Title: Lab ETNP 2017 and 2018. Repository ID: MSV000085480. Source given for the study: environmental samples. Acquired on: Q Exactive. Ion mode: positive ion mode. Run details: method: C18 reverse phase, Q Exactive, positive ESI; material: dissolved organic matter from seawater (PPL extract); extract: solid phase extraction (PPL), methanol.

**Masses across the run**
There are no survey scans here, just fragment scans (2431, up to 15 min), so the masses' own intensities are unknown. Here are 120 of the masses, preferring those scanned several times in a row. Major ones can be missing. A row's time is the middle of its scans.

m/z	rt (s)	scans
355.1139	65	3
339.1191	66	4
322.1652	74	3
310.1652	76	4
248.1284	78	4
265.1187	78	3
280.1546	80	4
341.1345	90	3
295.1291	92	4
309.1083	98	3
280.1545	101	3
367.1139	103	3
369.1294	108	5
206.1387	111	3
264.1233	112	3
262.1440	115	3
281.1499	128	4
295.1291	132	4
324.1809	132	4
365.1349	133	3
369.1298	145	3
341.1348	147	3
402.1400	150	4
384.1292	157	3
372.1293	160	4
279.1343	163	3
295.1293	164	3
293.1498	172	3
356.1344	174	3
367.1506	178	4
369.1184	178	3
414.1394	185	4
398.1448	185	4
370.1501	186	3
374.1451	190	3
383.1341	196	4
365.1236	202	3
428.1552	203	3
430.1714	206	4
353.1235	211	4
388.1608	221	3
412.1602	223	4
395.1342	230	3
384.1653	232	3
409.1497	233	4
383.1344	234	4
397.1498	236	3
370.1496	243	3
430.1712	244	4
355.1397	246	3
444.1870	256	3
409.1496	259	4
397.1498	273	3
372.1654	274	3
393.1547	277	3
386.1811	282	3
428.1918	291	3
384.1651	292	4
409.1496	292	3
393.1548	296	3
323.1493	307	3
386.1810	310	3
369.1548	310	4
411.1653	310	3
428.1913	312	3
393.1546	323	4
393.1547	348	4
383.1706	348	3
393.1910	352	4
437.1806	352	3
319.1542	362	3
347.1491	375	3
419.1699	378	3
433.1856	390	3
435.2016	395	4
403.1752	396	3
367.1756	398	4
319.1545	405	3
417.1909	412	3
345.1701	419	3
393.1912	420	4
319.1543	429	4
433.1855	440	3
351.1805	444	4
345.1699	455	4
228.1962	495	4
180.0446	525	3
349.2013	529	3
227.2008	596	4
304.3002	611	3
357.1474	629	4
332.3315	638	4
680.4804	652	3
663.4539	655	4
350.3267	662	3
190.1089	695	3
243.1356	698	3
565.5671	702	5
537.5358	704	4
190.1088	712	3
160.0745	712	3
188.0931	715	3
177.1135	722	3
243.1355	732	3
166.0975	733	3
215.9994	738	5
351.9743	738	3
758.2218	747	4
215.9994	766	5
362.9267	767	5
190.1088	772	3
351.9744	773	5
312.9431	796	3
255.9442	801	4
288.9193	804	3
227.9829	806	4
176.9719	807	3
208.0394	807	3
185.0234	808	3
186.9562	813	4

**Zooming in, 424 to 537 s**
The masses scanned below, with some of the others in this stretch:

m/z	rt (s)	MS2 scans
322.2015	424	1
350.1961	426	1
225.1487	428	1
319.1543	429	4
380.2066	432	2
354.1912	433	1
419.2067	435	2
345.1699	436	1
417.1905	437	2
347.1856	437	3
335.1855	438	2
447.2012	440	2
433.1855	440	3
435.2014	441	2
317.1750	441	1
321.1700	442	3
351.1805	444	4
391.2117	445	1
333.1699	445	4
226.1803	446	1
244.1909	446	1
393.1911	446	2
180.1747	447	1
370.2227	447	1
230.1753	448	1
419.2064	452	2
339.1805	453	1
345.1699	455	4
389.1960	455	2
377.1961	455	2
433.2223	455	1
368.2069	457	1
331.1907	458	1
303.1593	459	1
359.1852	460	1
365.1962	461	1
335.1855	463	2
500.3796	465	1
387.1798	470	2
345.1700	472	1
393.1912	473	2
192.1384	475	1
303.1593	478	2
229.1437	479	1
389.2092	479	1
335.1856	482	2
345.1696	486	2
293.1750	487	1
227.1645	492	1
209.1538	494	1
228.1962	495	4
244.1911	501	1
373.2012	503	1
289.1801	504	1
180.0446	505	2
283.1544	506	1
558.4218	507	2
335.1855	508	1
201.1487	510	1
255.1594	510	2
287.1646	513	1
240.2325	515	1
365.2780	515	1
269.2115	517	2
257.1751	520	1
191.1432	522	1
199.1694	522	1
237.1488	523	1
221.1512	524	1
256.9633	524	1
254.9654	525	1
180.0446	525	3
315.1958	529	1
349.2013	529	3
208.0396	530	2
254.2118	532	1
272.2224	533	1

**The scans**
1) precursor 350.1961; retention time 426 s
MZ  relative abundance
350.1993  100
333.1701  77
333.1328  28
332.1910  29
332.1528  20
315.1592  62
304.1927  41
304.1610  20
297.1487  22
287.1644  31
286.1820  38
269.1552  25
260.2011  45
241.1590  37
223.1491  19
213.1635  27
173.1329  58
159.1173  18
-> Candidate ion formulas, none certain: C19H28NO5+, score 0.77. If C19H28NO5+: assigned product ions: 333.1701 C19H25O5+, 315.1592 C19H23O4+, 297.1487 C19H21O3+, 287.1644 C18H23O3+, 260.2011 C17H26NO+, 241.1590 C17H21O+, 223.1491 C17H19+, 213.1635 C16H21+, 173.1329 C13H17+, 159.1173 C12H15+. Mass differences fit NH3 to 333.1701, H2O + NH3 to 315.1592.

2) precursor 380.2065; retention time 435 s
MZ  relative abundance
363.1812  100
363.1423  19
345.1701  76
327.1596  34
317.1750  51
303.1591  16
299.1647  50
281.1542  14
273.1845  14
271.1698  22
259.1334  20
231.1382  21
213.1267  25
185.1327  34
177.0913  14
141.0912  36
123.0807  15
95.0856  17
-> C20H30NO6+; most likely C20H26O6 as [M+NH4]+. No structure assigned.
Assigned peaks:
  363.1812 C20H27O6+
  345.1701 C20H25O5+
  327.1596 C20H23O4+
  317.1750 C19H25O4+
  303.1591 C18H23O4+
  299.1647 C19H23O3+
  281.1542 C19H21O2+
  273.1845 C18H25O2+
  271.1698 C18H23O2+
  259.1334 C16H19O3+
  231.1382 C15H19O2+
  213.1267 C15H17O+
  185.1327 C14H17+
  177.0913 C11H13O2+
  141.0912 C8H13O2+
  123.0807 C8H11O+
  95.0856 C7H11+

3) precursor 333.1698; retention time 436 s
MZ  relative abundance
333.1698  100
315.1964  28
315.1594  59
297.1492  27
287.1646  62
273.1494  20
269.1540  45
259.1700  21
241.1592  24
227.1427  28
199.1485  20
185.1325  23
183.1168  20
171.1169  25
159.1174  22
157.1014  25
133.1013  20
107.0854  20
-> Composition C19H25O5+; not identified further.
Assigned peaks:
  333.1698 C19H25O5+ precursor
  315.1594 C19H23O4+
  297.1492 C19H21O3+
  287.1646 C18H23O3+
  273.1494 C17H21O3+
  269.1540 C18H21O2+
  259.1700 C17H23O2+
  241.1592 C17H21O+
  227.1427 C16H19O+
  199.1485 C15H19+
  185.1325 C14H17+
  183.1168 C14H15+
  171.1169 C13H15+
  159.1174 C12H15+
  157.1014 C12H13+
  133.1013 C10H13+
  107.0854 C8H11+

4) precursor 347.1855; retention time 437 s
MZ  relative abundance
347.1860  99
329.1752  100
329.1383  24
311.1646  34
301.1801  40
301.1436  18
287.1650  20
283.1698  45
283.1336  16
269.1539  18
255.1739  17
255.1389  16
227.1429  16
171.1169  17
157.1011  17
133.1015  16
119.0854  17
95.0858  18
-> Composition C20H27O5+; not identified further.
Assigned peaks:
  347.1860 C20H27O5+ precursor
  329.1752 C20H25O4+
  311.1646 C20H23O3+
  301.1801 C19H25O3+
  301.1436 C18H21O4+
  287.1650 C18H23O3+
  283.1698 C19H23O2+
  283.1336 C18H19O3+
  269.1539 C18H21O2+
  255.1739 C18H23O+
  255.1389 C17H19O2+
  227.1429 C16H19O+
  171.1169 C13H15+
  157.1011 C12H13+
  133.1015 C10H13+
  119.0854 C9H11+
  95.0858 C7H11+

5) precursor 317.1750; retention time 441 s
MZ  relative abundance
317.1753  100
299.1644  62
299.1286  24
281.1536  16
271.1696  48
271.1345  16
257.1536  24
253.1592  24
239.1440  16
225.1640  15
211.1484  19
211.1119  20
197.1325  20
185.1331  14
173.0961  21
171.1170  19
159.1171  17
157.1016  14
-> Composition C19H25O4+; not identified further.
Assigned peaks:
  317.1753 C19H25O4+ precursor
  299.1644 C19H23O3+
  281.1536 C19H21O2+
  271.1696 C18H23O2+
  257.1536 C17H21O2+
  253.1592 C18H21O+
  239.1440 C17H19O+
  225.1640 C17H21+
  211.1484 C16H19+
  211.1119 C15H15O+
  197.1325 C15H17+
  185.1331 C14H17+
  173.0961 C12H13O+
  171.1170 C13H15+
  159.1171 C12H15+
  157.1016 C12H13+

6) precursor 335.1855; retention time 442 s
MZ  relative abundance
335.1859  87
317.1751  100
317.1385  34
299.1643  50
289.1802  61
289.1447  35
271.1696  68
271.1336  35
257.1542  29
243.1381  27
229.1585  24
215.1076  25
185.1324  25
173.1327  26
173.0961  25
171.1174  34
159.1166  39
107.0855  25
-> Composition C19H27O5+; not identified further.
Assigned peaks:
  335.1859 C19H27O5+ precursor
  317.1751 C19H25O4+
  299.1643 C19H23O3+
  289.1802 C18H25O3+
  289.1447 C17H21O4+
  271.1696 C18H23O2+
  271.1336 C17H19O3+
  257.1542 C17H21O2+
  243.1381 C16H19O2+
  229.1585 C16H21O+
  215.1076 C14H15O2+
  185.1324 C14H17+
  173.1327 C13H17+
  173.0961 C12H13O+
  171.1174 C13H15+
  159.1166 C12H15+
  107.0855 C8H11+

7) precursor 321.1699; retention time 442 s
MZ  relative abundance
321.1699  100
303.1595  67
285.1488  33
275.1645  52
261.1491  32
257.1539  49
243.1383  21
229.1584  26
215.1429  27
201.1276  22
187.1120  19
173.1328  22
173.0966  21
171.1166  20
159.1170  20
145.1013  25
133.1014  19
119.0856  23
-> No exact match. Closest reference: Burrodin, C=C1C(=O)OC2CC(C)C3C(O)CC(=O)C3(C)CC12 ([M+H]+ 265.1434), shifted by +56.0262 (+C3H4O). Likely C18H24O5, observed as [M+H]+. Treat the relationship as a lead only.
Assigned peaks:
  321.1699 C18H25O5+ precursor
  303.1595 C18H23O4+
  285.1488 C18H21O3+
  275.1645 C17H23O3+
  261.1491 C16H21O3+
  257.1539 C17H21O2+
  243.1383 C16H19O2+
  229.1584 C16H21O+
  215.1429 C15H19O+
  201.1276 C14H17O+
  187.1120 C13H15O+
  173.1328 C13H17+
  173.0966 C12H13O+
  159.1170 C12H15+
  145.1013 C11H13+
  133.1014 C10H13+
  119.0856 C9H11+

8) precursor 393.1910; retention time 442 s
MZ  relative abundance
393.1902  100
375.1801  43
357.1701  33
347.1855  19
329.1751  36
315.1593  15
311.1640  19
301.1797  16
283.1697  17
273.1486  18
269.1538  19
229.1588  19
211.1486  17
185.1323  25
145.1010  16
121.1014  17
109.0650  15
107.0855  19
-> C21H29O7+; most likely C21H28O7 as [M+H]+. No structure assigned.
Assigned peaks:
  393.1902 C21H29O7+ precursor
  375.1801 C21H27O6+
  357.1701 C21H25O5+
  347.1855 C20H27O5+
  329.1751 C20H25O4+
  315.1593 C19H23O4+
  311.1640 C20H23O3+
  301.1797 C19H25O3+
  283.1697 C19H23O2+
  273.1486 C17H21O3+
  269.1538 C18H21O2+
  229.1588 C16H21O+
  211.1486 C16H19+
  185.1323 C14H17+
  145.1010 C11H13+
  121.1014 C9H13+
  109.0650 C7H9O+
  107.0855 C8H11+

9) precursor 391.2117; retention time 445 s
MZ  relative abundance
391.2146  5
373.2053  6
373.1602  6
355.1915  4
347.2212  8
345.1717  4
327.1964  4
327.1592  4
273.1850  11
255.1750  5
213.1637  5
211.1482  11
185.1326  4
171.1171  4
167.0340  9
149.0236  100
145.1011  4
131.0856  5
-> Composition C22H31O6+; not identified further.
Assigned peaks:
  391.2146 C22H31O6+ precursor
  347.2212 C21H31O4+
  273.1850 C18H25O2+
  255.1750 C18H23O+
  213.1637 C16H21+
  211.1482 C16H19+
  167.0340 C8H7O4+
  149.0236 C8H5O3+
  131.0856 C10H11+

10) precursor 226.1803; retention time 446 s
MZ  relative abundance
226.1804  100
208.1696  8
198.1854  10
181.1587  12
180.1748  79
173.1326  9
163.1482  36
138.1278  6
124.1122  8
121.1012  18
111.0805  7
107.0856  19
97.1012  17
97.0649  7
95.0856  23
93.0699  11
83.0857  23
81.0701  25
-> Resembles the [M+H-H2O]+ spectrum of Brassylic acid (O=C(O)CCCCCCCCCCCC(=O)O, m/z 227.1642); the precursor differs by +HN -O. Ion formula C13H24NO2+. Reads as O replaced by NH (such as acid to amide). The link is tentative.
Assigned peaks:
  226.1804 C13H24NO2+ precursor
  208.1696 C13H22NO+
  181.1587 C12H21O+
  180.1748 C12H22N+
  173.1326 C13H17+
  163.1482 C12H19+
  138.1278 C9H16N+
  124.1122 C8H14N+
  121.1012 C9H13+
  111.0805 C7H11O+
  107.0856 C8H11+
  97.1012 C7H13+
  97.0649 C6H9O+
  95.0856 C7H11+
  93.0699 C7H9+
  83.0857 C6H11+
  81.0701 C6H9+

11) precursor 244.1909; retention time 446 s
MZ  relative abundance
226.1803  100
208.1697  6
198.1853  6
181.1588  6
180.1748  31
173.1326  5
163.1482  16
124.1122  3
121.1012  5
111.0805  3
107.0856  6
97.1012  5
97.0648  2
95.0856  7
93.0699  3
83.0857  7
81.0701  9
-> C13H26NO3+; most likely C13H25NO3 as [M+H]+. No structure assigned. Class: Fatty Acyls.
Assigned peaks:
  226.1803 C13H24NO2+
  208.1697 C13H22NO+
  198.1853 C12H24NO+
  181.1588 C12H21O+
  180.1748 C12H22N+
  173.1326 C13H17+
  163.1482 C12H19+
  121.1012 C9H13+
  107.0856 C8H11+
  97.1012 C7H13+
  95.0856 C7H11+
  83.0857 C6H11+
  81.0701 C6H9+
Ranked candidates for C13H25NO3 [M+H]+:
  0.21 13-amino-13-oxotridecanoic acid, NC(=O)CCCCCCCCCCCC(=O)O (in silico)
  0.79 none of these

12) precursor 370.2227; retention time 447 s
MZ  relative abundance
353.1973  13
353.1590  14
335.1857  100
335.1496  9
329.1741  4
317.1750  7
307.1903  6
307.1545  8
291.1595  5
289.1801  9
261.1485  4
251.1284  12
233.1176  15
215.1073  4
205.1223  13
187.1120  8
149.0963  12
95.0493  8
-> C19H32NO6+; most likely C19H28O6 as [M+NH4]+. No structure assigned.
Assigned peaks:
  353.1973 C19H29O6+
  335.1857 C19H27O5+
  317.1750 C19H25O4+
  307.1903 C18H27O4+
  307.1545 C17H23O5+
  291.1595 C17H23O4+
  289.1801 C18H25O3+
  251.1284 C14H19O4+
  205.1223 C13H17O2+
  187.1120 C13H15O+
  149.0963 C10H13O+
  95.0493 C6H7O+

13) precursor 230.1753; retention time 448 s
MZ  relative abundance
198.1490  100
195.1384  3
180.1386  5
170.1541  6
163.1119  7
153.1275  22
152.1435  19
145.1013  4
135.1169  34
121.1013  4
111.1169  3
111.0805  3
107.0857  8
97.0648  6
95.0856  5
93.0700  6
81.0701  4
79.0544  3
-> C12H24NO3+; most likely C12H23NO3 as [M+H]+. No structure assigned. Class: Fatty Acyls.
Assigned peaks:
  198.1490 C11H20NO2+
  180.1386 C11H18NO+
  170.1541 C10H20NO+
  163.1119 C11H15O+
  153.1275 C10H17O+
  152.1435 C10H18N+
  135.1169 C10H15+
  107.0857 C8H11+
  97.0648 C6H9O+
  95.0856 C7H11+
  93.0700 C7H9+

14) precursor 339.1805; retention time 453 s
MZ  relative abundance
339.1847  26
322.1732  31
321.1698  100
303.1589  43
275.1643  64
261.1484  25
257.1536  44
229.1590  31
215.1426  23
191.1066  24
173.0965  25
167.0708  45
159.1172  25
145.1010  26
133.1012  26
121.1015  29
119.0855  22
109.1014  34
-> C18H27O6+; most likely C18H26O6 as [M+H]+. No structure assigned.
Assigned peaks:
  339.1847 C18H27O6+ precursor
  321.1698 C18H25O5+
  303.1589 C18H23O4+
  275.1643 C17H23O3+
  261.1484 C16H21O3+
  257.1536 C17H21O2+
  229.1590 C16H21O+
  215.1426 C15H19O+
  191.1066 C12H15O2+
  173.0965 C12H13O+
  167.0708 C9H11O3+
  159.1172 C12H15+
  145.1010 C11H13+
  133.1012 C10H13+
  121.1015 C9H13+
  119.0855 C9H11+
  109.1014 C8H13+

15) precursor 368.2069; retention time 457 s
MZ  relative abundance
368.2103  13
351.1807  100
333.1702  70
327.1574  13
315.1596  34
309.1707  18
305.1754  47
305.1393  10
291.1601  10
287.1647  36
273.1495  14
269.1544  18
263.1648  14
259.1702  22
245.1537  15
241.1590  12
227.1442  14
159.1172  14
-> C19H30NO6+; most likely C19H26O6 as [M+NH4]+. No structure assigned.
Assigned peaks:
  368.2103 C19H30NO6+ precursor
  351.1807 C19H27O6+
  333.1702 C19H25O5+
  315.1596 C19H23O4+
  309.1707 C17H25O5+
  305.1754 C18H25O4+
  305.1393 C17H21O5+
  291.1601 C17H23O4+
  287.1647 C18H23O3+
  273.1495 C17H21O3+
  269.1544 C18H21O2+
  263.1648 C16H23O3+
  259.1702 C17H23O2+
  245.1537 C16H21O2+
  241.1590 C17H21O+
  227.1442 C16H19O+
  159.1172 C12H15+

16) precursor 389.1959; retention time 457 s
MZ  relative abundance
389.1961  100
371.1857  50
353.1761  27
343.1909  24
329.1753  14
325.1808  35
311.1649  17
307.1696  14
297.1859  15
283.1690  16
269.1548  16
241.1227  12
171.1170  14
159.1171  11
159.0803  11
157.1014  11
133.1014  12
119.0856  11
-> Composition C22H29O6+; not identified further.
Assigned peaks:
  389.1961 C22H29O6+ precursor
  371.1857 C22H27O5+
  353.1761 C22H25O4+
  343.1909 C21H27O4+
  329.1753 C20H25O4+
  325.1808 C21H25O3+
  311.1649 C20H23O3+
  307.1696 C21H23O2+
  297.1859 C20H25O2+
  283.1690 C19H23O2+
  269.1548 C18H21O2+
  241.1227 C16H17O2+
  171.1170 C13H15+
  159.1171 C12H15+
  159.0803 C11H11O+
  157.1014 C12H13+
  133.1014 C10H13+
  119.0856 C9H11+

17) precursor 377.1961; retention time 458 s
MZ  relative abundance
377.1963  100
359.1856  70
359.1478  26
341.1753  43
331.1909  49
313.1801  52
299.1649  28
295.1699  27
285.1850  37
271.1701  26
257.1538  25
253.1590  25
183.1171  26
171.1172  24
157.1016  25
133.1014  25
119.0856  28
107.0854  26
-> C21H29O6+; most likely C21H28O6 as [M+H]+. No structure assigned.
Assigned peaks:
  377.1963 C21H29O6+ precursor
  359.1856 C21H27O5+
  341.1753 C21H25O4+
  331.1909 C20H27O4+
  313.1801 C20H25O3+
  299.1649 C19H23O3+
  295.1699 C20H23O2+
  285.1850 C19H25O2+
  271.1701 C18H23O2+
  257.1538 C17H21O2+
  253.1590 C18H21O+
  183.1171 C14H15+
  171.1172 C13H15+
  157.1016 C12H13+
  133.1014 C10H13+
  119.0856 C9H11+
  107.0854 C8H11+

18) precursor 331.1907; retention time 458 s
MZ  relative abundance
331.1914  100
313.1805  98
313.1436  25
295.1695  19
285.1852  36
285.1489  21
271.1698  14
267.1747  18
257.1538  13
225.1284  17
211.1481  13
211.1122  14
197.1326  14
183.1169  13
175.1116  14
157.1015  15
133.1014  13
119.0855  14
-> Composition C20H27O4+; not identified further.
Assigned peaks:
  331.1914 C20H27O4+ precursor
  313.1805 C20H25O3+
  295.1695 C20H23O2+
  285.1852 C19H25O2+
  285.1489 C18H21O3+
  271.1698 C18H23O2+
  267.1747 C19H23O+
  257.1538 C17H21O2+
  225.1284 C16H17O+
  211.1481 C16H19+
  211.1122 C15H15O+
  197.1326 C15H17+
  183.1169 C14H15+
  175.1116 C12H15O+
  157.1015 C12H13+
  133.1014 C10H13+
  119.0855 C9H11+

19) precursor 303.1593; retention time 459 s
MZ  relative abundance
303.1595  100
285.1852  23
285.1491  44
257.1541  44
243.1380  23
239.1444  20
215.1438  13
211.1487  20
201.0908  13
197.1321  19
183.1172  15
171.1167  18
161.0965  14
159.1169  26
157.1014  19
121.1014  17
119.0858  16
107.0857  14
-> Composition C18H23O4+; not identified further.
Assigned peaks:
  303.1595 C18H23O4+ precursor
  285.1491 C18H21O3+
  257.1541 C17H21O2+
  243.1380 C16H19O2+
  239.1444 C17H19O+
  215.1438 C15H19O+
  211.1487 C16H19+
  201.0908 C13H13O2+
  197.1321 C15H17+
  183.1172 C14H15+
  171.1167 C13H15+
  161.0965 C11H13O+
  159.1169 C12H15+
  157.1014 C12H13+
  121.1014 C9H13+
  119.0858 C9H11+
  107.0857 C8H11+

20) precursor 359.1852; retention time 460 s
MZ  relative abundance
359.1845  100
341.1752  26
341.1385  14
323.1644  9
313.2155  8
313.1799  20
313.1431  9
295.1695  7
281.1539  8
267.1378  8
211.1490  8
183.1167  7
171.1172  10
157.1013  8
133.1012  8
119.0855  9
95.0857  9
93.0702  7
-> Composition C21H27O5+; not identified further.
Assigned peaks:
  359.1845 C21H27O5+ precursor
  341.1752 C21H25O4+
  323.1644 C21H23O3+
  313.1799 C20H25O3+
  313.1431 C19H21O4+
  295.1695 C20H23O2+
  281.1539 C19H21O2+
  267.1378 C18H19O2+
  211.1490 C16H19+
  183.1167 C14H15+
  171.1172 C13H15+
  157.1013 C12H13+
  133.1012 C10H13+
  119.0855 C9H11+
  95.0857 C7H11+
  93.0702 C7H9+

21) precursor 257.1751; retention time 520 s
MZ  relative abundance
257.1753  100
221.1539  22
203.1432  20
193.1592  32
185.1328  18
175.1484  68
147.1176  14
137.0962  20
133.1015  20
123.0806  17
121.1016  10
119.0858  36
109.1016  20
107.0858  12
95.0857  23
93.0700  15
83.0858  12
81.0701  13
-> A weak lead: FA 14:2;O2, C14H24O4, [M+H]+.
Assigned peaks:
  257.1753 C14H25O4+ precursor
  221.1539 C14H21O2+
  203.1432 C14H19O+
  193.1592 C13H21O+
  185.1328 C14H17+
  175.1484 C13H19+
  147.1176 C11H15+
  137.0962 C9H13O+
  133.1015 C10H13+
  123.0806 C8H11O+
  121.1016 C9H13+
  119.0858 C9H11+
  109.1016 C8H13+
  107.0858 C8H11+
  95.0857 C7H11+
  93.0700 C7H9+
  83.0858 C6H11+
  81.0701 C6H9+

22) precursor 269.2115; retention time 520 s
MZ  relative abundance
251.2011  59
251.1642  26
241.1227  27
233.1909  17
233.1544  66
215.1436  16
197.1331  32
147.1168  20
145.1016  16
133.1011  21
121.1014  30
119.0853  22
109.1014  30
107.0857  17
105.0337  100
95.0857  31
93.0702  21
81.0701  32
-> Composition C16H29O3+; not identified further.
Assigned peaks:
  251.2011 C16H27O2+
  233.1909 C16H25O+
  147.1168 C11H15+
  145.1016 C11H13+
  133.1011 C10H13+
  121.1014 C9H13+
  119.0853 C9H11+
  109.1014 C8H13+
  107.0857 C8H11+
  105.0337 C7H5O+
  95.0857 C7H11+
  93.0702 C7H9+
  81.0701 C6H9+

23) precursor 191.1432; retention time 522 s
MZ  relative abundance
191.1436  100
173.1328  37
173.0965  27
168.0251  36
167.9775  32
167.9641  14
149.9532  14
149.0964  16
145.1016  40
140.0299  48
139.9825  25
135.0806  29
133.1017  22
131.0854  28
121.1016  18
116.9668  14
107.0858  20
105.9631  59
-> Tentative composition C13H19O+.
Assigned peaks:
  191.1436 C13H19O+ precursor
  173.1328 C13H17+
  149.0964 C10H13O+
  145.1016 C11H13+
  135.0806 C9H11O+
  133.1017 C10H13+
  131.0854 C10H11+
  121.1016 C9H13+
  107.0858 C8H11+

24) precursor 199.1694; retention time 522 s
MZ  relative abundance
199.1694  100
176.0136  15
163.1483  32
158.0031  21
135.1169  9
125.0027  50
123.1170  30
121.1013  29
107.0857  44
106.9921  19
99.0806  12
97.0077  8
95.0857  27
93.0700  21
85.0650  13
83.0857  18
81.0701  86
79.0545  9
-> C12H23O2+; most likely C12H22O2 as [M+H]+. No structure assigned.
Assigned peaks:
  199.1694 C12H23O2+ precursor
  163.1483 C12H19+
  135.1169 C10H15+
  123.1170 C9H15+
  121.1013 C9H13+
  107.0857 C8H11+
  99.0806 C6H11O+
  95.0857 C7H11+
  93.0700 C7H9+
  85.0650 C5H9O+
  83.0857 C6H11+
  81.0701 C6H9+
  79.0545 C6H7+

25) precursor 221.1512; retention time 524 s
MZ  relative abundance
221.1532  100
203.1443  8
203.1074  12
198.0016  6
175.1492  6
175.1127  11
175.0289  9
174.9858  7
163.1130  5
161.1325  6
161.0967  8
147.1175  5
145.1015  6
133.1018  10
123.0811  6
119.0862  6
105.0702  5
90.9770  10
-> Elutes with scan 24, and together they fit one molecule, C12H22O2, as [M+H]+ there and [M+Na]+ here. Without that clue: Fragments with one fitting formula: 147.1175 C11H15+, 145.1015 C11H13+.

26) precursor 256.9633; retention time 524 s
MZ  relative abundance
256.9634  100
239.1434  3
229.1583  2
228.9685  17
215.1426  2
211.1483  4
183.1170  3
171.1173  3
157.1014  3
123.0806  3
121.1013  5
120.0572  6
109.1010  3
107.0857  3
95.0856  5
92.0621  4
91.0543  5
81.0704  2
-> Mass differences fit CO to 228.9685.

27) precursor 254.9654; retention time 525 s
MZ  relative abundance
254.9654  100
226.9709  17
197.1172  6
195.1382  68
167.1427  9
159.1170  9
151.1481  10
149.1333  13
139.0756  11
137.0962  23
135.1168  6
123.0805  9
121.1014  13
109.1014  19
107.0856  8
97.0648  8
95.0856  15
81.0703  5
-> Mass differences fit CO to 226.9709.

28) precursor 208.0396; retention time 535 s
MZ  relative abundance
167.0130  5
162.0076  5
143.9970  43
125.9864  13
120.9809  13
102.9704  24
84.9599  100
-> Likely calcium adduct ion: CaC7H10N3O2+.

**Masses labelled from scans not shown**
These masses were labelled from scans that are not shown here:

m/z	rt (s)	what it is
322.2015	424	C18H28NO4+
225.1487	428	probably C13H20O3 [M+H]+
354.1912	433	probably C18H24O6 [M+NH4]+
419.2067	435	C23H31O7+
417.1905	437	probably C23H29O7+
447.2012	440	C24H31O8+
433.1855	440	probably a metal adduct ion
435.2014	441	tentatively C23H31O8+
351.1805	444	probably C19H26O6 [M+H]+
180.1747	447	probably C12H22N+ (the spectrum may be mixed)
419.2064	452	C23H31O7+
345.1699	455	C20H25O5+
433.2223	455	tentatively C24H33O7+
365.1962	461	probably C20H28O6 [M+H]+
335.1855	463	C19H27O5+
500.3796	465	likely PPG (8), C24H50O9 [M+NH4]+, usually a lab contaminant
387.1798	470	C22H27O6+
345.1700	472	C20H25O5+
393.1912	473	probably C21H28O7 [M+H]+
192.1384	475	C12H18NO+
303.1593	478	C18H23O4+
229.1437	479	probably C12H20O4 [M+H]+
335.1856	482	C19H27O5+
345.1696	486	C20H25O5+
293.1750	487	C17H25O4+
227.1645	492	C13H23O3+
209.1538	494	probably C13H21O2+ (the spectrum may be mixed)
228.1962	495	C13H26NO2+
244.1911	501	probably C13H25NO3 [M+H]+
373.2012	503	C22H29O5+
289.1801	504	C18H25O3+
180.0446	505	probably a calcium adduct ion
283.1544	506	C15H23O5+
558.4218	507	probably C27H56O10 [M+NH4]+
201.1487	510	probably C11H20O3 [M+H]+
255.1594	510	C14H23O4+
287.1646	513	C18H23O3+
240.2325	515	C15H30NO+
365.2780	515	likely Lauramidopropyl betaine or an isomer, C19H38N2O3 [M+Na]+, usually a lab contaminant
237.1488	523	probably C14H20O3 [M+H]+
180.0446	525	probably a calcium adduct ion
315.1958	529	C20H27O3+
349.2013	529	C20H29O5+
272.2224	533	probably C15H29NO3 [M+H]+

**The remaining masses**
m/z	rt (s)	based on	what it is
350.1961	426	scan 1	no label
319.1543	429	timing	probably [M+H-H2O]+ of the molecule that gives 354.1912 (C18H24O6)
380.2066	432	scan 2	probably C20H26O6 [M+NH4]+
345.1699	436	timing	probably [M+H-H2O]+ of the molecule that gives 380.2066 (C20H26O6)
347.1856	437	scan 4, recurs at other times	C20H27O5+ (perhaps background, or a peak's tail)
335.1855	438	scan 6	C19H27O5+
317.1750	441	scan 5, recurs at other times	C19H25O4+ (perhaps background, or a peak's tail)
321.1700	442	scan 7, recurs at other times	probably C18H24O5 [M+H]+ (perhaps background, or a peak's tail)
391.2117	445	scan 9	C22H31O6+
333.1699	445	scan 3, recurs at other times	C19H25O5+ (perhaps background, or a peak's tail)
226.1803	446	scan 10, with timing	probably [M+H-H2O]+ of the molecule that gives 244.1909 (C13H25NO3)
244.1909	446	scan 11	probably C13H25NO3 [M+H]+
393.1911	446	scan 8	probably C21H28O7 [M+H]+
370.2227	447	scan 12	probably C19H28O6 [M+NH4]+
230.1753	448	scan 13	probably C12H23NO3 [M+H]+
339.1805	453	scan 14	probably C18H26O6 [M+H]+
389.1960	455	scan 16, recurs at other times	C22H29O6+ (perhaps background, or a peak's tail)
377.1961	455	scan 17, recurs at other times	probably C21H28O6 [M+H]+ (perhaps background, or a peak's tail)
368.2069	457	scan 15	probably C19H26O6 [M+NH4]+
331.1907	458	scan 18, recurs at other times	C20H27O4+ (perhaps background, or a peak's tail)
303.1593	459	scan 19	C18H23O4+
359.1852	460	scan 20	C21H27O5+
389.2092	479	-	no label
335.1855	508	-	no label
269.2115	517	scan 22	C16H29O3+
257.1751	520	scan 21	tentatively FA 14:2;O2, C14H24O4 [M+H]+
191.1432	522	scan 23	tentatively C13H19O+
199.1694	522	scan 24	probably C12H22O2 [M+H]+
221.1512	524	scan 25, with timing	probably [M+Na]+ of the molecule that gives 199.1694 (C12H22O2)
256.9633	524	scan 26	no label
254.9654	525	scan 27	no label
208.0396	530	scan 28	probably a calcium adduct ion
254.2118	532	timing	probably [M+H-H2O]+ of the molecule that gives 272.2224 (C15H29NO3)

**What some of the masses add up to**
- At 432 s, 2 masses probably come from one molecule, C20H26O6: 380.2066 [M+NH4]+ and 345.1699 [M+H-H2O]+.
- At 433 s, 2 masses probably come from one molecule, C18H24O6: 354.1912 [M+NH4]+ and 319.1543 [M+H-H2O]+.
- At 446 s, 2 masses probably come from one molecule, C13H25NO3: 244.1909 [M+H]+ and 226.1803 [M+H-H2O]+.
- At 522 s, 2 masses probably come from one molecule, C12H22O2: 199.1694 [M+H]+ and 221.1512 [M+Na]+.
- At 533 s, 2 masses probably come from one molecule, C15H29NO3: 272.2224 [M+H]+ and 254.2118 [M+H-H2O]+.